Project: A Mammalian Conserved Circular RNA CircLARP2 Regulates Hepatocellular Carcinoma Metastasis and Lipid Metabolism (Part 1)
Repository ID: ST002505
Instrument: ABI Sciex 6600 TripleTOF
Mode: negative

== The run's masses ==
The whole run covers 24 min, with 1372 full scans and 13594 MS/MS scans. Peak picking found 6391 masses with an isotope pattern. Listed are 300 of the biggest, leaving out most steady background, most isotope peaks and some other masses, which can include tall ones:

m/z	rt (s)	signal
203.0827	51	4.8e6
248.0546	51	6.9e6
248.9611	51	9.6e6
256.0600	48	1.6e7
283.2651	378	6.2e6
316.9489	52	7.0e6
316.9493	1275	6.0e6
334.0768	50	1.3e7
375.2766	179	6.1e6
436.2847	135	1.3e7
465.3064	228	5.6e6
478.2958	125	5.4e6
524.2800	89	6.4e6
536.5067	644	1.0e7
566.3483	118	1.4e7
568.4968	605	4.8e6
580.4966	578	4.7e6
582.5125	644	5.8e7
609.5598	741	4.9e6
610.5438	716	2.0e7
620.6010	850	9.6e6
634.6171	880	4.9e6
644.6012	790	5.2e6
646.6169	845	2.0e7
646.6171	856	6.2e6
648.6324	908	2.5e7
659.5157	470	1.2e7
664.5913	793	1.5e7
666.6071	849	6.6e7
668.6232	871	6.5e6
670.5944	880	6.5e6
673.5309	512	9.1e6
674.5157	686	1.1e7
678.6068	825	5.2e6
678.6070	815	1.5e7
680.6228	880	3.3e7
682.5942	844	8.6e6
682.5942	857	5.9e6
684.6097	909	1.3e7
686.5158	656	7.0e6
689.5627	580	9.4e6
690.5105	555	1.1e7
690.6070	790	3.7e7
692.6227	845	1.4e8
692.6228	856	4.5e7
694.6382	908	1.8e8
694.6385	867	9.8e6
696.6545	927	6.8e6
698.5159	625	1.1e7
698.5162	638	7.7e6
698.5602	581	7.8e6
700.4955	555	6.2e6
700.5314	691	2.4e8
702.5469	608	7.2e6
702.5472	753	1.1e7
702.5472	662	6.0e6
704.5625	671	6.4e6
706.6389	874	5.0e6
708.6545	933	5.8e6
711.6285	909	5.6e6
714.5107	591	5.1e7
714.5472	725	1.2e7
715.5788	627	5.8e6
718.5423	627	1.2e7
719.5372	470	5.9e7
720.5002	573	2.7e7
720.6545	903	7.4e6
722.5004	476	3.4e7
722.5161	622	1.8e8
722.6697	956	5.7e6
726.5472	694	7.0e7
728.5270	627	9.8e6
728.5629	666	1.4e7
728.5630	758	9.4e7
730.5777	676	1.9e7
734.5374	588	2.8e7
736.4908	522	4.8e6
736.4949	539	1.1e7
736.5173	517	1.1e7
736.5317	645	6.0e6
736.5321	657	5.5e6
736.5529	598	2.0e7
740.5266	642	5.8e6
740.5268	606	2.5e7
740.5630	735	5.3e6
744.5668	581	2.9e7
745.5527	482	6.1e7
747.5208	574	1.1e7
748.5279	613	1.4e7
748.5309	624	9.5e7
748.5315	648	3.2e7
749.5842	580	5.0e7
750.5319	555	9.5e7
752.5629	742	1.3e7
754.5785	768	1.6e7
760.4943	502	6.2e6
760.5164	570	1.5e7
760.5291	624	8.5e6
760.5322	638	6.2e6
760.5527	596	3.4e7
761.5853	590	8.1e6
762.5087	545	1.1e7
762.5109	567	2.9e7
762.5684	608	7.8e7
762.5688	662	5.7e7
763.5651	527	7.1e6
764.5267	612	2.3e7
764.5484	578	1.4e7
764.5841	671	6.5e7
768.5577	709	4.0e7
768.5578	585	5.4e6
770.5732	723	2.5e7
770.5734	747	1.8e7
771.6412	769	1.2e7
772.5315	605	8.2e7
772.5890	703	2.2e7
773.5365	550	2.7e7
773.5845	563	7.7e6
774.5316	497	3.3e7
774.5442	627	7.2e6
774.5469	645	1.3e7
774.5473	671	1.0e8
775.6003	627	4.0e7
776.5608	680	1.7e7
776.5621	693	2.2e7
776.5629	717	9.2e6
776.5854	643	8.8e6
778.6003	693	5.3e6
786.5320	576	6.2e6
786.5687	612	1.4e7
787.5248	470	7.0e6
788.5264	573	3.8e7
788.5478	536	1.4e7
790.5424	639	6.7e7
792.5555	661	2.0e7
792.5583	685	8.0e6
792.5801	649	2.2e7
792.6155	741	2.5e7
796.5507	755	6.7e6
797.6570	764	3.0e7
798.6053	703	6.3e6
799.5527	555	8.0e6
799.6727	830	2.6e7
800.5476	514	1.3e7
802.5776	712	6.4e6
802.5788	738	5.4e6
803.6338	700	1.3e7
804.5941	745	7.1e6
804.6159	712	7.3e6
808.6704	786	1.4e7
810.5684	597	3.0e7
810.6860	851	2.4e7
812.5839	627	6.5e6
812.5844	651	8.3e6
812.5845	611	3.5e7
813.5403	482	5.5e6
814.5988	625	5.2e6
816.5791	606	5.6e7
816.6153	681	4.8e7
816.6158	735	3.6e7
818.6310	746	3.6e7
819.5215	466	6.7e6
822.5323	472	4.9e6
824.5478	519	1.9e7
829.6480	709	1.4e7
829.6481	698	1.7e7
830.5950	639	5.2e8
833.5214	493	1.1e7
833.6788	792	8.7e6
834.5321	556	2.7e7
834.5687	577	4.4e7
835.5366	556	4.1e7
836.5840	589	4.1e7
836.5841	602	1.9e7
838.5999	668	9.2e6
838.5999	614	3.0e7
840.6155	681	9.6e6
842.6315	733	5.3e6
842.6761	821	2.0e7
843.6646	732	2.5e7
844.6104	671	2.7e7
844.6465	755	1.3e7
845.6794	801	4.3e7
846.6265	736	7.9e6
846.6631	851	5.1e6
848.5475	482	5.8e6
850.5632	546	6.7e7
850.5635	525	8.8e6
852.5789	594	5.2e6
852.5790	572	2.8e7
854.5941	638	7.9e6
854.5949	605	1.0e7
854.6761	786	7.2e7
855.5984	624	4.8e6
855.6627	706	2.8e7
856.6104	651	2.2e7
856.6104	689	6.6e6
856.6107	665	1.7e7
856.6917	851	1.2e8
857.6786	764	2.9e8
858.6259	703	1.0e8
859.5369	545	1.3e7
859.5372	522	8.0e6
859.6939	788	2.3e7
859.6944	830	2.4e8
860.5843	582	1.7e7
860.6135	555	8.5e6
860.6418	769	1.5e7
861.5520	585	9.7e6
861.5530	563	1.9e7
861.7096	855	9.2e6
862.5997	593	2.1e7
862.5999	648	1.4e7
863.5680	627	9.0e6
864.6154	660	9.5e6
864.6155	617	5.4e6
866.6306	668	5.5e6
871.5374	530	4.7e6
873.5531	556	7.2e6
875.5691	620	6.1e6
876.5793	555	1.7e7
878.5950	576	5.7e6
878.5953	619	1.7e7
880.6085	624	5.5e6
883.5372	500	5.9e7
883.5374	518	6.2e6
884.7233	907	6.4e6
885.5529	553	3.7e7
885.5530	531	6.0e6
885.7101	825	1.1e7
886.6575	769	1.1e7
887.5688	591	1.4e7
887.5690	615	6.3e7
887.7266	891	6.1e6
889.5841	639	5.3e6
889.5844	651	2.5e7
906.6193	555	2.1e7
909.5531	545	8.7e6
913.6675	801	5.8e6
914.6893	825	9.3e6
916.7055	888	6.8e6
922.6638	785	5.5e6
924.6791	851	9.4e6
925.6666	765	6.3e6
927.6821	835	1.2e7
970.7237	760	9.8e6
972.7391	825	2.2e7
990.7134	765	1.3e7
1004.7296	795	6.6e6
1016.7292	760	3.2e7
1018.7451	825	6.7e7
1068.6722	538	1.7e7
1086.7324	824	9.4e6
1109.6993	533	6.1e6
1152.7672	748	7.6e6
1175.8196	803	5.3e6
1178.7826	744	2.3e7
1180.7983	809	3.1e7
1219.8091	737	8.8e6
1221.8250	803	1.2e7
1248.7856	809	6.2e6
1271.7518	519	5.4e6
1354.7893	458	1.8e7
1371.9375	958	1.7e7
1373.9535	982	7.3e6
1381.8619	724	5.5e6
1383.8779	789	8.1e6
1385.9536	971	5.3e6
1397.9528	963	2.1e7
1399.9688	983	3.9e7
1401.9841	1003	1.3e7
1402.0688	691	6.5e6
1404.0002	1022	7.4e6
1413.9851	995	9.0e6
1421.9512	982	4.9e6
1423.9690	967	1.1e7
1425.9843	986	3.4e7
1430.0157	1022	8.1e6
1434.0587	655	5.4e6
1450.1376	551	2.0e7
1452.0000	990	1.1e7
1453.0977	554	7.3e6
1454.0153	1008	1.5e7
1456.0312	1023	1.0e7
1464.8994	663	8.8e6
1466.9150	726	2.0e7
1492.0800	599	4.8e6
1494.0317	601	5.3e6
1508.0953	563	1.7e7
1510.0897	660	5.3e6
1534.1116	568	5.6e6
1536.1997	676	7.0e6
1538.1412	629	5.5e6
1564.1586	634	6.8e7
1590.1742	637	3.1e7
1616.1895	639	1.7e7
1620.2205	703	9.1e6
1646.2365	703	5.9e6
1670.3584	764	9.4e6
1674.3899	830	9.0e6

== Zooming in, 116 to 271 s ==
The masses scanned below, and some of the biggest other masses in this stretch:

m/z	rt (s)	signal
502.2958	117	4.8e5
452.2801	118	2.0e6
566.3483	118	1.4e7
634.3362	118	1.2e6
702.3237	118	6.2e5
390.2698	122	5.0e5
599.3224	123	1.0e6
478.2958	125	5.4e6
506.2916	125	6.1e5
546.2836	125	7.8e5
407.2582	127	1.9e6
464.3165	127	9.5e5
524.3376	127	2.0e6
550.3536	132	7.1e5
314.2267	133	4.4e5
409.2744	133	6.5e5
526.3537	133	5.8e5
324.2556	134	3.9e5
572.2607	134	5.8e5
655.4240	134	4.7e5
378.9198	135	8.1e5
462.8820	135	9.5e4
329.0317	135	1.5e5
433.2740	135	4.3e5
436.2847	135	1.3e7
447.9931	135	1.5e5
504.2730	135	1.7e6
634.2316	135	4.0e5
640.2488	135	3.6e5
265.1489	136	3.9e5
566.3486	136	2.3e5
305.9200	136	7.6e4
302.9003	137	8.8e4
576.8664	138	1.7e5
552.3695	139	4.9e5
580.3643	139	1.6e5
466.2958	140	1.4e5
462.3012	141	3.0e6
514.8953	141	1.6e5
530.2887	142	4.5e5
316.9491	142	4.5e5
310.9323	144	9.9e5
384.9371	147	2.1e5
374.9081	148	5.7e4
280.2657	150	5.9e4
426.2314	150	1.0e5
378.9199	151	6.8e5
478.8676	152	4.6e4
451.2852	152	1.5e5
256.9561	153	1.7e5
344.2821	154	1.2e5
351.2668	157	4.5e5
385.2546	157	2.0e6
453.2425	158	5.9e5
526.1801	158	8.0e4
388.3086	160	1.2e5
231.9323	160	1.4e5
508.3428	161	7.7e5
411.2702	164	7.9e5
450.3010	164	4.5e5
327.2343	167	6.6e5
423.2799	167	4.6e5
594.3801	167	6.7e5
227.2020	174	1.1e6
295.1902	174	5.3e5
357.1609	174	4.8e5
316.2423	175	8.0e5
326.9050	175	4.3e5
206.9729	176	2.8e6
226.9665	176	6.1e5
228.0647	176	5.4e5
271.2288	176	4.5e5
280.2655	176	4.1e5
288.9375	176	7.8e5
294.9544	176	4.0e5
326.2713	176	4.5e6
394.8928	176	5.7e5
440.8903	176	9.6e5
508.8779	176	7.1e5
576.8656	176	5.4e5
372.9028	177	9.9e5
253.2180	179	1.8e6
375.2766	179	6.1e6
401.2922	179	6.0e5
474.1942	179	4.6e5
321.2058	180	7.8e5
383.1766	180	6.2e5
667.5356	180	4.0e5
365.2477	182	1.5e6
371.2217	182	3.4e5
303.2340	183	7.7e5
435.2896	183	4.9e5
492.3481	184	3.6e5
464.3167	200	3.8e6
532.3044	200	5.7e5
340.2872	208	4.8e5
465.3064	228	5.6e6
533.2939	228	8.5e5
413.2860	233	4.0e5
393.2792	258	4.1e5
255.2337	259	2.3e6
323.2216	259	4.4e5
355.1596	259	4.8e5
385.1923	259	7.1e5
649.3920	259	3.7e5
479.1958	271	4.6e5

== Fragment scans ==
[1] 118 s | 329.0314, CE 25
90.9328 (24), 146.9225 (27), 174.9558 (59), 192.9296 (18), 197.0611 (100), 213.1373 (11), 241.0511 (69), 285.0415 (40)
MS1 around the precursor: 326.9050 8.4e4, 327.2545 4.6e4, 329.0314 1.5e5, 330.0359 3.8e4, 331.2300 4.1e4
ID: C16H9O8-; most likely C16H10O8 as [M-H]-. No structure assigned.
Structure candidates for C16H10O8 [M-H]-, most likely first: 4-(3,4-dicarboxyphenyl)phthalic acid, O=C(O)c1ccc(-c2ccc(C(=O)O)c(C(=O)O)c2)cc1C(=O)O (35%) | 5-(3,5-dicarboxyphenyl)benzene-1,3-dicarboxylic acid, O=C(O)c1cc(C(=O)O)cc(-c2cc(C(=O)O)cc(C(=O)O)c2)c1 (17%) | 4-(2,4-dicarboxyphenyl)benzene-1,3-dicarboxylic acid, O=C(O)c1ccc(-c2ccc(C(=O)O)cc2C(=O)O)c(C(=O)O)c1 (4%) | 3-(3,4-dicarboxyphenyl)phthalic acid, O=C(O)c1ccc(-c2cccc(C(=O)O)c2C(=O)O)cc1C(=O)O (3%) | 2-(2,5-dicarboxyphenyl)terephthalic acid, O=C(O)c1ccc(C(=O)O)c(-c2cc(C(=O)O)ccc2C(=O)O)c1 (3%) | not listed (38%)
Peak assignments: 285.0415 = C15H9O6- (CO2 lost) | 241.0511 = C14H9O4- (C2O4 lost) | 197.0611 = C13H9O2-

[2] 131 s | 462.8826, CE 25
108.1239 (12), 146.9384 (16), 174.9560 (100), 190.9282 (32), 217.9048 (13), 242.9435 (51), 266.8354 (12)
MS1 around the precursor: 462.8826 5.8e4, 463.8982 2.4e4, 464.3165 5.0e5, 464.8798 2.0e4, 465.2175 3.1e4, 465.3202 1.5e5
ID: Likely inorganic or metal-containing ion.

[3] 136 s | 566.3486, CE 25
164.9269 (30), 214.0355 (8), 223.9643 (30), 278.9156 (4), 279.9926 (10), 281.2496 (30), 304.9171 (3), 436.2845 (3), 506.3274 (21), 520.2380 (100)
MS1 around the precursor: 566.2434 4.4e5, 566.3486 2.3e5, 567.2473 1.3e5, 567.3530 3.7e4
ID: C27H53NO9P-; most likely C26H52NO7P as [M+HCOO]-. No structure assigned. Some main peaks are unassigned, so the spectrum may be mixed. The spectrum may be mixed.

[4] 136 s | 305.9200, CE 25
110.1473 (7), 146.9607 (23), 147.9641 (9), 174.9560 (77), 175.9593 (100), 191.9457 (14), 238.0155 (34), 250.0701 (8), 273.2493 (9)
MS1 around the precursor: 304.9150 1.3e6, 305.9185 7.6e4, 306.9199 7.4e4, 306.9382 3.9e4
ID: Likely inorganic or metal-containing ion.

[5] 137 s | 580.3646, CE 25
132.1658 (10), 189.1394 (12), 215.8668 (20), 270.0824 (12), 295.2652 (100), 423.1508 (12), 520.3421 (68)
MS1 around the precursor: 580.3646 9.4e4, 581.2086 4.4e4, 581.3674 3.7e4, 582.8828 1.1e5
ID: Level 3: LPC 19:1 | C27H54NO7P | [M+HCOO]-.
Peak assignments: 520.3421 = C26H51NO7P- (C2H4O2 lost) | 295.2652 = C19H35O2-

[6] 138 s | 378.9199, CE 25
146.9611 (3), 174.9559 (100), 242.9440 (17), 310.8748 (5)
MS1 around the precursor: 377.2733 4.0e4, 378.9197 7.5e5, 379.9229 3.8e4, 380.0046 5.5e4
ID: Likely inorganic or metal-containing ion.

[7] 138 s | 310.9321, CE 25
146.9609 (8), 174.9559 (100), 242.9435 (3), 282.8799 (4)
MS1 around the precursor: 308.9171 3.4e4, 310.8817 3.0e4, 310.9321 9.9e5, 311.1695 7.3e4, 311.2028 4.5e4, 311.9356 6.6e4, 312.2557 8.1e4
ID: Likely inorganic or metal-containing ion.

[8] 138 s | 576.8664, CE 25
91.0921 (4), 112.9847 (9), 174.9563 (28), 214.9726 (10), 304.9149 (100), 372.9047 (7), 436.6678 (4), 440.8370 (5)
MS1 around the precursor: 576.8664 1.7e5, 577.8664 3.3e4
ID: Likely inorganic or metal-containing ion.

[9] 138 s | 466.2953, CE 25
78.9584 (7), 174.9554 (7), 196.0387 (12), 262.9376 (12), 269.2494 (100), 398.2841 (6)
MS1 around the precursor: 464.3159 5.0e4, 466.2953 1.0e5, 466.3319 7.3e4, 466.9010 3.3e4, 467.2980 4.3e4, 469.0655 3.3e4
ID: [M-H]- of LPE 17:0, C22H46NO7P (rule-based lipid annotation).
Peak assignments: 269.2494 = C17H33O2- | 196.0387 = C5H11NO5P- | 78.9584 = O3P-

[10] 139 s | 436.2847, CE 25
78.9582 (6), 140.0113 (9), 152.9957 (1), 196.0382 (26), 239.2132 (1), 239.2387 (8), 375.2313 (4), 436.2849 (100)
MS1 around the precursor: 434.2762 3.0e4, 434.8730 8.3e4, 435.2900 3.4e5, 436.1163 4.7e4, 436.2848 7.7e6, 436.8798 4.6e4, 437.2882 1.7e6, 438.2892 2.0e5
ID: Ion formula C21H43NO6P-; adduct and structure open. Likely class: Glycerophospholipids.
Peak assignments: 436.2849 = precursor | 375.2313 = C19H36O5P- (C2H7NO lost) | 239.2387 = C16H31O- | 196.0382 = C5H11NO5P- | 140.0113 = C2H7NO4P-

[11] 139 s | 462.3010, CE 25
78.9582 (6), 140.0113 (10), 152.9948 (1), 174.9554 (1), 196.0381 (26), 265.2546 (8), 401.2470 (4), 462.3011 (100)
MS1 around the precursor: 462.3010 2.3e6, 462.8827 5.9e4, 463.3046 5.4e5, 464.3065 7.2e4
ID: Ion formula C23H45NO6P-; adduct and structure open.
Peak assignments: 462.3011 = precursor | 401.2470 = C21H38O5P- (C2H7NO lost) | 265.2546 = C18H33O- | 196.0381 = C5H11NO5P- | 140.0113 = C2H7NO4P-

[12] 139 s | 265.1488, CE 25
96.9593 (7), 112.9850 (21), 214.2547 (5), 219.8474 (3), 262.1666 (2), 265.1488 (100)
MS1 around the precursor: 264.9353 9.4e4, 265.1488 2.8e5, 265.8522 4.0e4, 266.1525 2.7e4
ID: Best ion formula, uncertain: C12H25O4S-. A better scan would help confirm this.

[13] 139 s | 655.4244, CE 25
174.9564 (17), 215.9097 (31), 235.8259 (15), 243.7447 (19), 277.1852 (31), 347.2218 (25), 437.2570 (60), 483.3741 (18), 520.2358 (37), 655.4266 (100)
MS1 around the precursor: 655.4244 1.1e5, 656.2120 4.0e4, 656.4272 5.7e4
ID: [M-H]- of C39H60O8; best candidate, uncertain: CC(C)(C)c1cc(CCC(=O)OCC(CO)(CO)COC(=O)CCc2cc(C(C)(C)C)c(O)c(C(C)(C)C)c2)cc(C(C)(C)C)c1O.

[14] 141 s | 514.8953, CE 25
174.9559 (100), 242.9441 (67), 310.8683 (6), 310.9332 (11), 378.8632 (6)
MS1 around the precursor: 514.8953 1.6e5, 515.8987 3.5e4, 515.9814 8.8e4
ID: Likely inorganic or metal-containing ion.

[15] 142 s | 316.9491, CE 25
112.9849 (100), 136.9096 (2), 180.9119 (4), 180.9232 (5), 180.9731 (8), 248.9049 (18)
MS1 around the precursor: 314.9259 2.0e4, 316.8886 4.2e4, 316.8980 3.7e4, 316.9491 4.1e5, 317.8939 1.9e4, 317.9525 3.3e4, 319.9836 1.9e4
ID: Likely inorganic or metal-containing ion.

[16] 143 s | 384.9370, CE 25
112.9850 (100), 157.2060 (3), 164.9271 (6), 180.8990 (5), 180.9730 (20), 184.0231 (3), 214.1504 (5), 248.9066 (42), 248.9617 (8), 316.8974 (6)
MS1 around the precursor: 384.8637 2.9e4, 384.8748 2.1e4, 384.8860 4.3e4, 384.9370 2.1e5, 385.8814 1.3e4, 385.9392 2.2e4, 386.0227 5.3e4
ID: Likely inorganic or metal-containing ion.

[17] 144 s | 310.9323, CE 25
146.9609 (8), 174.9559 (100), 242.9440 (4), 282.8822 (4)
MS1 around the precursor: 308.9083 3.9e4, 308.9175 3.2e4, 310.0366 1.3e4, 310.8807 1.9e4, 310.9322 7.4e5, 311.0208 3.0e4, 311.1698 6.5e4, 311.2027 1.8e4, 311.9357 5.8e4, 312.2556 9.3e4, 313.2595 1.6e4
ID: Likely inorganic or metal-containing ion.

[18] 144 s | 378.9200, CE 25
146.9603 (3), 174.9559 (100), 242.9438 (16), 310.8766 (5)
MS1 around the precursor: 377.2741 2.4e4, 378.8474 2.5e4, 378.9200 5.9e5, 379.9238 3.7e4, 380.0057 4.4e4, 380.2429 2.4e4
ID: Likely inorganic or metal-containing ion.

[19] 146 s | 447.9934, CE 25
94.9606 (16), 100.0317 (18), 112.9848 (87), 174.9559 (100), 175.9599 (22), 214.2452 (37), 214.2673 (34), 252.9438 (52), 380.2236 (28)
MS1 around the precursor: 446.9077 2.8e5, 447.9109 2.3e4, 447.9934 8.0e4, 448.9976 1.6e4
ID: Likely inorganic or metal-containing ion.

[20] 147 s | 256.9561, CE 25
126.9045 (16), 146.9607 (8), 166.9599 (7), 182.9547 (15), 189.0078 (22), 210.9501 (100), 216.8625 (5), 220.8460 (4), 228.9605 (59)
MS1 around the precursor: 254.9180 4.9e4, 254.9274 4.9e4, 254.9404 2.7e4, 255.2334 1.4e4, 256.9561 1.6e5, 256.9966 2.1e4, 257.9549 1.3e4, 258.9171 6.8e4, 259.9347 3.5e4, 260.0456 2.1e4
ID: Likely inorganic or metal-containing ion.

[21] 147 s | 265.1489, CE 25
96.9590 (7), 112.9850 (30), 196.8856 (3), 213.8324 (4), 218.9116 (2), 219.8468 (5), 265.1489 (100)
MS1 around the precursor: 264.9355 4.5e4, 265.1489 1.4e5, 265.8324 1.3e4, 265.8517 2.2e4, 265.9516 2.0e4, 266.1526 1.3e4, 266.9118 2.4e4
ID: Best ion formula, uncertain: C12H25O4S-.

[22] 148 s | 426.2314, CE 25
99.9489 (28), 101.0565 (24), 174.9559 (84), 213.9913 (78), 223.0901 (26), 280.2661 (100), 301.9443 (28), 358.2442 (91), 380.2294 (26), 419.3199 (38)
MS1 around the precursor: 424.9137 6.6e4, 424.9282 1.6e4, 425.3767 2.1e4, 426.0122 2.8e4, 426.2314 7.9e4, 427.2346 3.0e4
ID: Best ion formula, uncertain: C20H37NNaO5S-. Another ion of the same compound would help confirm this.

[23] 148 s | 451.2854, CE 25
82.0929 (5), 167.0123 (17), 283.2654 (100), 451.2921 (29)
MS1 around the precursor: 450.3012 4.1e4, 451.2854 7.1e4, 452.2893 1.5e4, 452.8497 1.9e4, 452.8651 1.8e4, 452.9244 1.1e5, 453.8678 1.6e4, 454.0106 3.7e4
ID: Best ion formula, uncertain: C22H44O7P-.
Structure candidates for C22H45O7P [M-H]-, most likely first: CCCCCCCCCCCCCCCCCC(=O)OCC(O)COP(=O)(O)OC (46%) | (2-methoxy-3-phosphonooxypropyl) octadecanoate, CCCCCCCCCCCCCCCCCC(=O)OCC(COP(=O)(O)O)OC (5%) | not listed (49%)
Peak assignments: 283.2654 = C18H35O2- | 167.0123 = C4H8O5P-

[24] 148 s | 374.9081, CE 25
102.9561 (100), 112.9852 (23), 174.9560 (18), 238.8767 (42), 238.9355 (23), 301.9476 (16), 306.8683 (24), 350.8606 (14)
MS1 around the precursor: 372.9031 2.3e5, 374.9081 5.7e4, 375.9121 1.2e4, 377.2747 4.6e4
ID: Likely inorganic or metal-containing ion.

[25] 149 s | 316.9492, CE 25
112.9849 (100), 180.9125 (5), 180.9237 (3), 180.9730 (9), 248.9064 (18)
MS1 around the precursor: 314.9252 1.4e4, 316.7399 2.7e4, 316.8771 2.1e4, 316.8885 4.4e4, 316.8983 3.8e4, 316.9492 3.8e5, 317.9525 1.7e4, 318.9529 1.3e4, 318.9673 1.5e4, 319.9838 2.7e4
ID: Likely inorganic or metal-containing ion.

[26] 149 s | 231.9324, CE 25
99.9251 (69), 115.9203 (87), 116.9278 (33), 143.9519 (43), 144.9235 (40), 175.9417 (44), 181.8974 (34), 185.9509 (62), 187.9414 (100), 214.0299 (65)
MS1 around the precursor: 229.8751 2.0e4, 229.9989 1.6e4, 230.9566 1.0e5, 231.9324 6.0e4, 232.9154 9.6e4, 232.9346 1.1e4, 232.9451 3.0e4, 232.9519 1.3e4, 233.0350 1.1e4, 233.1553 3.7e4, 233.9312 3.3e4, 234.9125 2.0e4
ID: Likely inorganic or metal-containing ion. A better scan would help confirm this.

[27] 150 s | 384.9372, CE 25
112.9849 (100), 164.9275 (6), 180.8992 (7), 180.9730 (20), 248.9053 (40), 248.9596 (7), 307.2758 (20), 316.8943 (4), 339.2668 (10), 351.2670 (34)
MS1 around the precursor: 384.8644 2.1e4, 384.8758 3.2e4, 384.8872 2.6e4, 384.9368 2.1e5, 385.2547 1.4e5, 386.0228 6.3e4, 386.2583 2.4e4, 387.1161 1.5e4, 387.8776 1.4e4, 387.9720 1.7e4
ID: Likely inorganic or metal-containing ion. The spectrum may be mixed.

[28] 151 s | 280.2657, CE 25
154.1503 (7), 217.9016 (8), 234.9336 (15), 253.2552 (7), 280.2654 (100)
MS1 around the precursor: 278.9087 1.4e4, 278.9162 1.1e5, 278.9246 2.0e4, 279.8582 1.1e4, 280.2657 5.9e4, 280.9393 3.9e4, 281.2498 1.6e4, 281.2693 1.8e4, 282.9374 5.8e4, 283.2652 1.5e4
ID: Comes out with scan 22, whose fragments include this mass, so it may be a piece broken off in the ion source. Without that clue: Best ion formula, uncertain: C18H34NO-. May be an in-source fragment.

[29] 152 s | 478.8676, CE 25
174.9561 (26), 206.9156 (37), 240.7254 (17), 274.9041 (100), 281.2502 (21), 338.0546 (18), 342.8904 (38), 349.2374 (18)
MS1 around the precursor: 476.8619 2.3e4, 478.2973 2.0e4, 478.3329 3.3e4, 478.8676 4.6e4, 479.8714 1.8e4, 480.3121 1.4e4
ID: Likely inorganic or metal-containing ion.

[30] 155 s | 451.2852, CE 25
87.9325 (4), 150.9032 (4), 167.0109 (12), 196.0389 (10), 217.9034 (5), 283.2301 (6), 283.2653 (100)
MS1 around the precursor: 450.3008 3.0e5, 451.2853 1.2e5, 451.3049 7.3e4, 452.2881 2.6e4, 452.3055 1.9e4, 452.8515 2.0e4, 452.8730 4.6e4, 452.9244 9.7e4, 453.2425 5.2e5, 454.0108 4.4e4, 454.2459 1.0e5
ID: Best ion formula, uncertain: C22H44O7P-. Likely class: Glycerophospholipids.
Structure candidates for C22H45O7P [M-H]-, most likely first: CCCCCCCCCCCCCCCCCC(=O)OCC(O)COP(=O)(O)OC (46%) | (2-methoxy-3-phosphonooxypropyl) octadecanoate, CCCCCCCCCCCCCCCCCC(=O)OCC(COP(=O)(O)O)OC (5%) | not listed (49%)
Peak assignments: 283.2653 = C18H35O2-

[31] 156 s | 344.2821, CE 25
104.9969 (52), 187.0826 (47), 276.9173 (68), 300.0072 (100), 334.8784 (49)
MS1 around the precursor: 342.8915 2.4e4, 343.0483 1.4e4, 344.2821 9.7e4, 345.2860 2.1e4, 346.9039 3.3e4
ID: Best ion formula, uncertain: C19H38NO4-. Some main peaks are unassigned, so the spectrum may be mixed.

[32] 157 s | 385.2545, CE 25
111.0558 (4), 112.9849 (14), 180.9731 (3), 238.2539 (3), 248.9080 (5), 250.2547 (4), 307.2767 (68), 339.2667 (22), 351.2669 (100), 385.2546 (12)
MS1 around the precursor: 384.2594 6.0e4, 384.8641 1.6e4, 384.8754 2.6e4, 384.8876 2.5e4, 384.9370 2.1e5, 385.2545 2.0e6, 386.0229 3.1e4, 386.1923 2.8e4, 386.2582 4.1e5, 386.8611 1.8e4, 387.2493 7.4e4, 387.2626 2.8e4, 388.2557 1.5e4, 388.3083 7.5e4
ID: Ion formula C20H37N2O3S-; adduct and structure open.
Peak assignments: 385.2546 = precursor | 351.2669 = C20H35N2O3- (H2S lost) | 339.2667 = C19H35N2O3- (CH2S lost) | 307.2767 = C19H35N2O- (CH2O2S lost) | 111.0558 = C5H7N2O-

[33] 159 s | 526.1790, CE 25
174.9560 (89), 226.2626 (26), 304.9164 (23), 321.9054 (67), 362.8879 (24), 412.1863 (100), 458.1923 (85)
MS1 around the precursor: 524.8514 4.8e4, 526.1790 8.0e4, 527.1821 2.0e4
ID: Best ion formula, uncertain: C25H27F2N3NaO6-. Another ion of the same compound would help confirm this. Some main peaks are unassigned, so the spectrum may be mixed.

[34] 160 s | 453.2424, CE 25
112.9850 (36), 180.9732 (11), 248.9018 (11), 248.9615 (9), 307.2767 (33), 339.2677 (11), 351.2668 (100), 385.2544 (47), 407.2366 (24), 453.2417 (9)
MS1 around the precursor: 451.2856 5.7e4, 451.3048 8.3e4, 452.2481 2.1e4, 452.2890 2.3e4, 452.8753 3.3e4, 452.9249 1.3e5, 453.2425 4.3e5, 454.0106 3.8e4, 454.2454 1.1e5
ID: Best ion formula, uncertain: C21H38N2NaO5S-. Likely class: Carboxylic acids and derivatives. Another ion of the same compound would help confirm this.
Peak assignments: 453.2417 = precursor | 407.2366 = C20H36N2NaO3S- (CH2O2 lost) | 385.2544 = C20H37N2O3S- (CHNaO2 lost) | 351.2668 = C20H35N2O3- | 307.2767 = C19H35N2O- | 112.9850 = C2H2NaO4-

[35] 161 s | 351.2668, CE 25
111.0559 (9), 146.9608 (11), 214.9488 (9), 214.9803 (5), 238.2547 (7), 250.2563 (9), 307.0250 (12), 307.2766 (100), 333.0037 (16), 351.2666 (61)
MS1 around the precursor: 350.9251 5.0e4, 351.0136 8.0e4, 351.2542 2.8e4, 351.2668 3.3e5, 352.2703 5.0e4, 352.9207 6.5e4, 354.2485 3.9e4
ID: Elutes with scan 32, whose fragments include this mass, so it may be a piece formed before the scan. Without that clue: Best ion formula, uncertain: C20H35N2O3-.
Peak assignments: 351.2666 = precursor | 307.2766 = C19H35N2O- (CO2 lost) | 238.2547 = C16H32N- | 111.0559 = C5H7N2O-

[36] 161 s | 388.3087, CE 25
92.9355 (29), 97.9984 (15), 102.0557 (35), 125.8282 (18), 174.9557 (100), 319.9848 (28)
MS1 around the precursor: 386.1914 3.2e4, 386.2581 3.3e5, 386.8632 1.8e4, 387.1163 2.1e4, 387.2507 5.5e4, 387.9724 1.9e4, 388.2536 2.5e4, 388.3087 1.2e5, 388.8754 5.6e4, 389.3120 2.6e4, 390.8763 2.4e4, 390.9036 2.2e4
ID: Best ion formula, uncertain: C21H42NO5-. Another ion of the same compound would help confirm this. Some main peaks are unassigned, so the spectrum may be mixed.

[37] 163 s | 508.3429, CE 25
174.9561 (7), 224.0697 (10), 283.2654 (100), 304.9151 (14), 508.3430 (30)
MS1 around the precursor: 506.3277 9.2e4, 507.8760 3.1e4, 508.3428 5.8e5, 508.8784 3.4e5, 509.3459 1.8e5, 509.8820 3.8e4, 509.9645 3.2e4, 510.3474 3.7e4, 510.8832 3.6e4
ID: C25H51NO7P-; most likely C25H52NO7P as [M-H]-. No structure assigned.
Structure candidates for C25H52NO7P [M-H]-, most likely first: CCCCCCCCCCCCCCCCCC(=O)OCC(O)COP(=O)(O)OCCN(C)C (19%) | CCCCCCCCCCCCCCCCCC(=O)OC(CO)COP(=O)(O)OCCN(C)C (3%) | not listed (78%)
Peak assignments: 508.3430 = precursor | 283.2654 = C18H35O2- | 224.0697 = C7H15NO5P-

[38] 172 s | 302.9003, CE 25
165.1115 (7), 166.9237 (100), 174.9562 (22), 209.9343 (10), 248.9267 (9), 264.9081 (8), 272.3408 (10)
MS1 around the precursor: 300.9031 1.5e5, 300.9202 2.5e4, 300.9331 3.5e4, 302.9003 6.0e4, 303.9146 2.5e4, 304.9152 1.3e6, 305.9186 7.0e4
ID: Likely inorganic or metal-containing ion.

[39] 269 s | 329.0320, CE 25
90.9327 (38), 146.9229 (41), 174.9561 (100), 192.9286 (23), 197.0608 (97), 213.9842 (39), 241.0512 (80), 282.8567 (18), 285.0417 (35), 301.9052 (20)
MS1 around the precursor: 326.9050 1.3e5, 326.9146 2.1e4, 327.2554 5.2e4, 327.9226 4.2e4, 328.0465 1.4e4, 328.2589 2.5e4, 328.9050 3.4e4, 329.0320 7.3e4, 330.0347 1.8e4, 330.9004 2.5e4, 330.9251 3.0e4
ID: C16H9O8-; most likely C16H10O8 as [M-H]-. No structure assigned. Some main peaks are unassigned, so the spectrum may be mixed.

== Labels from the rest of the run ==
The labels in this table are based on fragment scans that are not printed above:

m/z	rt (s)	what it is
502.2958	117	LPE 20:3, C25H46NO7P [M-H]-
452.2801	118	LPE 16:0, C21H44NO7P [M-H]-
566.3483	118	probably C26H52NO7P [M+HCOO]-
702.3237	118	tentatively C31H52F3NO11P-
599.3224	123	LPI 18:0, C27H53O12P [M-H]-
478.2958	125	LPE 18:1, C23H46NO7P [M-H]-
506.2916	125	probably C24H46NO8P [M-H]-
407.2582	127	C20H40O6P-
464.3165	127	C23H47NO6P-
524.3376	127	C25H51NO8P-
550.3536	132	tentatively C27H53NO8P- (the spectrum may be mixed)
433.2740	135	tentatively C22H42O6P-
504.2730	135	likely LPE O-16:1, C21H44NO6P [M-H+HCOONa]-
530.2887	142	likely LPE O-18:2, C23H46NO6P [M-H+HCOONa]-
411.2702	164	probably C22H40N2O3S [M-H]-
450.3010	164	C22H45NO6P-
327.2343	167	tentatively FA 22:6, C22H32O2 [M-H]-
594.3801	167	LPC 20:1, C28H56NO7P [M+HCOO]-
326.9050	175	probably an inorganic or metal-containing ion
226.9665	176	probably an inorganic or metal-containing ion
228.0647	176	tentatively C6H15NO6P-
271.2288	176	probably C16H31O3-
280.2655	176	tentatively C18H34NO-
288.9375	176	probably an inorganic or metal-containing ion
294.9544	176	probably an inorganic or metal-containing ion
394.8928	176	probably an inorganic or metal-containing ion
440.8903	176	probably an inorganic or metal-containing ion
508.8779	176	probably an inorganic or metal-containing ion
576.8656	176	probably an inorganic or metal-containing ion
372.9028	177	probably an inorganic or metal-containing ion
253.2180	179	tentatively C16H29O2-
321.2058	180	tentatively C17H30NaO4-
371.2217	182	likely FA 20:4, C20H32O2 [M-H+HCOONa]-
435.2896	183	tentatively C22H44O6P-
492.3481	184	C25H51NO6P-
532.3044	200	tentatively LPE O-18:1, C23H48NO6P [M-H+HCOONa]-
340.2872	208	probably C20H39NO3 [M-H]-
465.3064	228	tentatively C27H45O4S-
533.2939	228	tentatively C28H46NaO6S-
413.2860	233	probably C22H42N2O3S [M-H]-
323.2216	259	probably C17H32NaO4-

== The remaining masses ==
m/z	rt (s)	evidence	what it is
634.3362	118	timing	probably [M+HCOO+HCOONa]- of the molecule that gives 566.3483 (C26H52NO7P)
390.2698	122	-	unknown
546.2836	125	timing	probably [M-H+HCOONa]- of the molecule that gives 478.2958 (LPE 18:1)
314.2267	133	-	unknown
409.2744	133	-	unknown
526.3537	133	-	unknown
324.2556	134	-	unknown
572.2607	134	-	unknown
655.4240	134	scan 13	tentatively CC(C)(C)c1cc(CCC(=O)OCC(CO)(CO)COC(=O)CCc2cc(C(C)(C)C)c(O)c(C(C)(C)C)c2)cc(C(C)(C)C)c1O, C39H60O8 [M-H]-, usually a lab contaminant
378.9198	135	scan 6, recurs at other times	probably an inorganic or metal-containing ion (perhaps background, or a peak's tail)
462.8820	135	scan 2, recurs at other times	probably an inorganic or metal-containing ion (perhaps background, or a peak's tail)
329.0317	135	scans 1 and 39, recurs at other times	probably C16H10O8 [M-H]- (perhaps background, or a peak's tail)
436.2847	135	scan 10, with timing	probably [M-H]- of the molecule that gives 504.2730 (likely LPE O-16:1)
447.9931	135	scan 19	probably an inorganic or metal-containing ion
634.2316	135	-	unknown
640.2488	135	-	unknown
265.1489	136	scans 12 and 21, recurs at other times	tentatively C12H25O4S- (perhaps background, or a peak's tail)
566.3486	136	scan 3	probably C26H52NO7P [M+HCOO]- (the spectrum may be mixed)
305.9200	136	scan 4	probably an inorganic or metal-containing ion
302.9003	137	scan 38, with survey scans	probably an isotope peak of 300.9032
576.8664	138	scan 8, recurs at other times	probably an inorganic or metal-containing ion (perhaps background, or a peak's tail)
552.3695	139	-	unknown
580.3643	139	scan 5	LPC 19:1, C27H54NO7P [M+HCOO]-
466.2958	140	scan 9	LPE 17:0, C22H46NO7P [M-H]-
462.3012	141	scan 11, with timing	probably [M-H]- of the molecule that gives 530.2887 (likely LPE O-18:2)
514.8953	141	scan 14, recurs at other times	probably an inorganic or metal-containing ion (perhaps background, or a peak's tail)
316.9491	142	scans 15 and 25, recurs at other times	probably an inorganic or metal-containing ion (perhaps background, or a peak's tail)
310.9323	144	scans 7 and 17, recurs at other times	probably an inorganic or metal-containing ion (perhaps background, or a peak's tail)
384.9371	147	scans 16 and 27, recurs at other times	probably an inorganic or metal-containing ion (perhaps background, or a peak's tail)
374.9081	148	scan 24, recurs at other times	probably an inorganic or metal-containing ion (perhaps background, or a peak's tail)
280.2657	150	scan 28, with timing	C18H34NO-, probably an in-source fragment of the molecule that gives 426.2314 (tentatively C20H37NNaO5S-)
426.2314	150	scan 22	tentatively C20H37NNaO5S-
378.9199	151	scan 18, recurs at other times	probably an inorganic or metal-containing ion (perhaps background, or a peak's tail)
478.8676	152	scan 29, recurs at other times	probably an inorganic or metal-containing ion (perhaps background, or a peak's tail)
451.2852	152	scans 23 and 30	tentatively C22H44O7P-
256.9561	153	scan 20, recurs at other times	probably an inorganic or metal-containing ion (perhaps background, or a peak's tail)
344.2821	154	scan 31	tentatively C19H38NO4- (the spectrum may be mixed)
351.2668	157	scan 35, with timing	C20H35N2O3-, probably an in-source fragment of the molecule that gives 385.2546 (C20H37N2O3S-)
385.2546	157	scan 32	C20H37N2O3S-
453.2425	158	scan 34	tentatively C21H38N2NaO5S-
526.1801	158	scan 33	tentatively C25H27F2N3NaO6- (the spectrum may be mixed)
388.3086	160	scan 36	tentatively C21H42NO5- (the spectrum may be mixed)
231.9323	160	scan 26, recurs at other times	probably an inorganic or metal-containing ion (perhaps background, or a peak's tail)
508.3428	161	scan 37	probably C25H52NO7P [M-H]-
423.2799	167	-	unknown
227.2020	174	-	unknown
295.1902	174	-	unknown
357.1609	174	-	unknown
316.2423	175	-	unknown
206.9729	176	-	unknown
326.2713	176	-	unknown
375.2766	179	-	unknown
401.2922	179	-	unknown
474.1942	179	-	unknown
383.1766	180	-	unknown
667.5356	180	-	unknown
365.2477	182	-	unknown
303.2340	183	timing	probably [M-H]- of the molecule that gives 371.2217 (likely FA 20:4)
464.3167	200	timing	probably [M-H]- of the molecule that gives 532.3044 (tentatively LPE O-18:1)
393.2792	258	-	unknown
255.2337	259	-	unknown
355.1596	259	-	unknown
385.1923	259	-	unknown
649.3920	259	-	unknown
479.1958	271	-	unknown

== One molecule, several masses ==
- At 118 s, 2 masses probably come from one molecule, C26H52NO7P: 566.3483 [M+HCOO]- and 634.3362 [M+HCOO+HCOONa]-.
- At 125 s, 2 masses probably come from one molecule, LPE 18:1 (C23H46NO7P): 478.2958 [M-H]- and 546.2836 [M-H+HCOONa]-.
- At 135 s, 2 masses probably come from one molecule, likely LPE O-16:1 (C21H44NO6P): 504.2730 [M-H+HCOONa]- and 436.2847 [M-H]-.
- At 142 s, 2 masses probably come from one molecule, likely LPE O-18:2 (C23H46NO6P): 530.2887 [M-H+HCOONa]- and 462.3012 [M-H]-.
- At 182 s, 2 masses probably come from one molecule, likely FA 20:4 (C20H32O2): 371.2217 [M-H+HCOONa]- and 303.2340 [M-H]-.
- At 200 s, 2 masses probably come from one molecule, tentatively LPE O-18:1 (C23H48NO6P): 532.3044 [M-H+HCOONa]- and 464.3167 [M-H]-.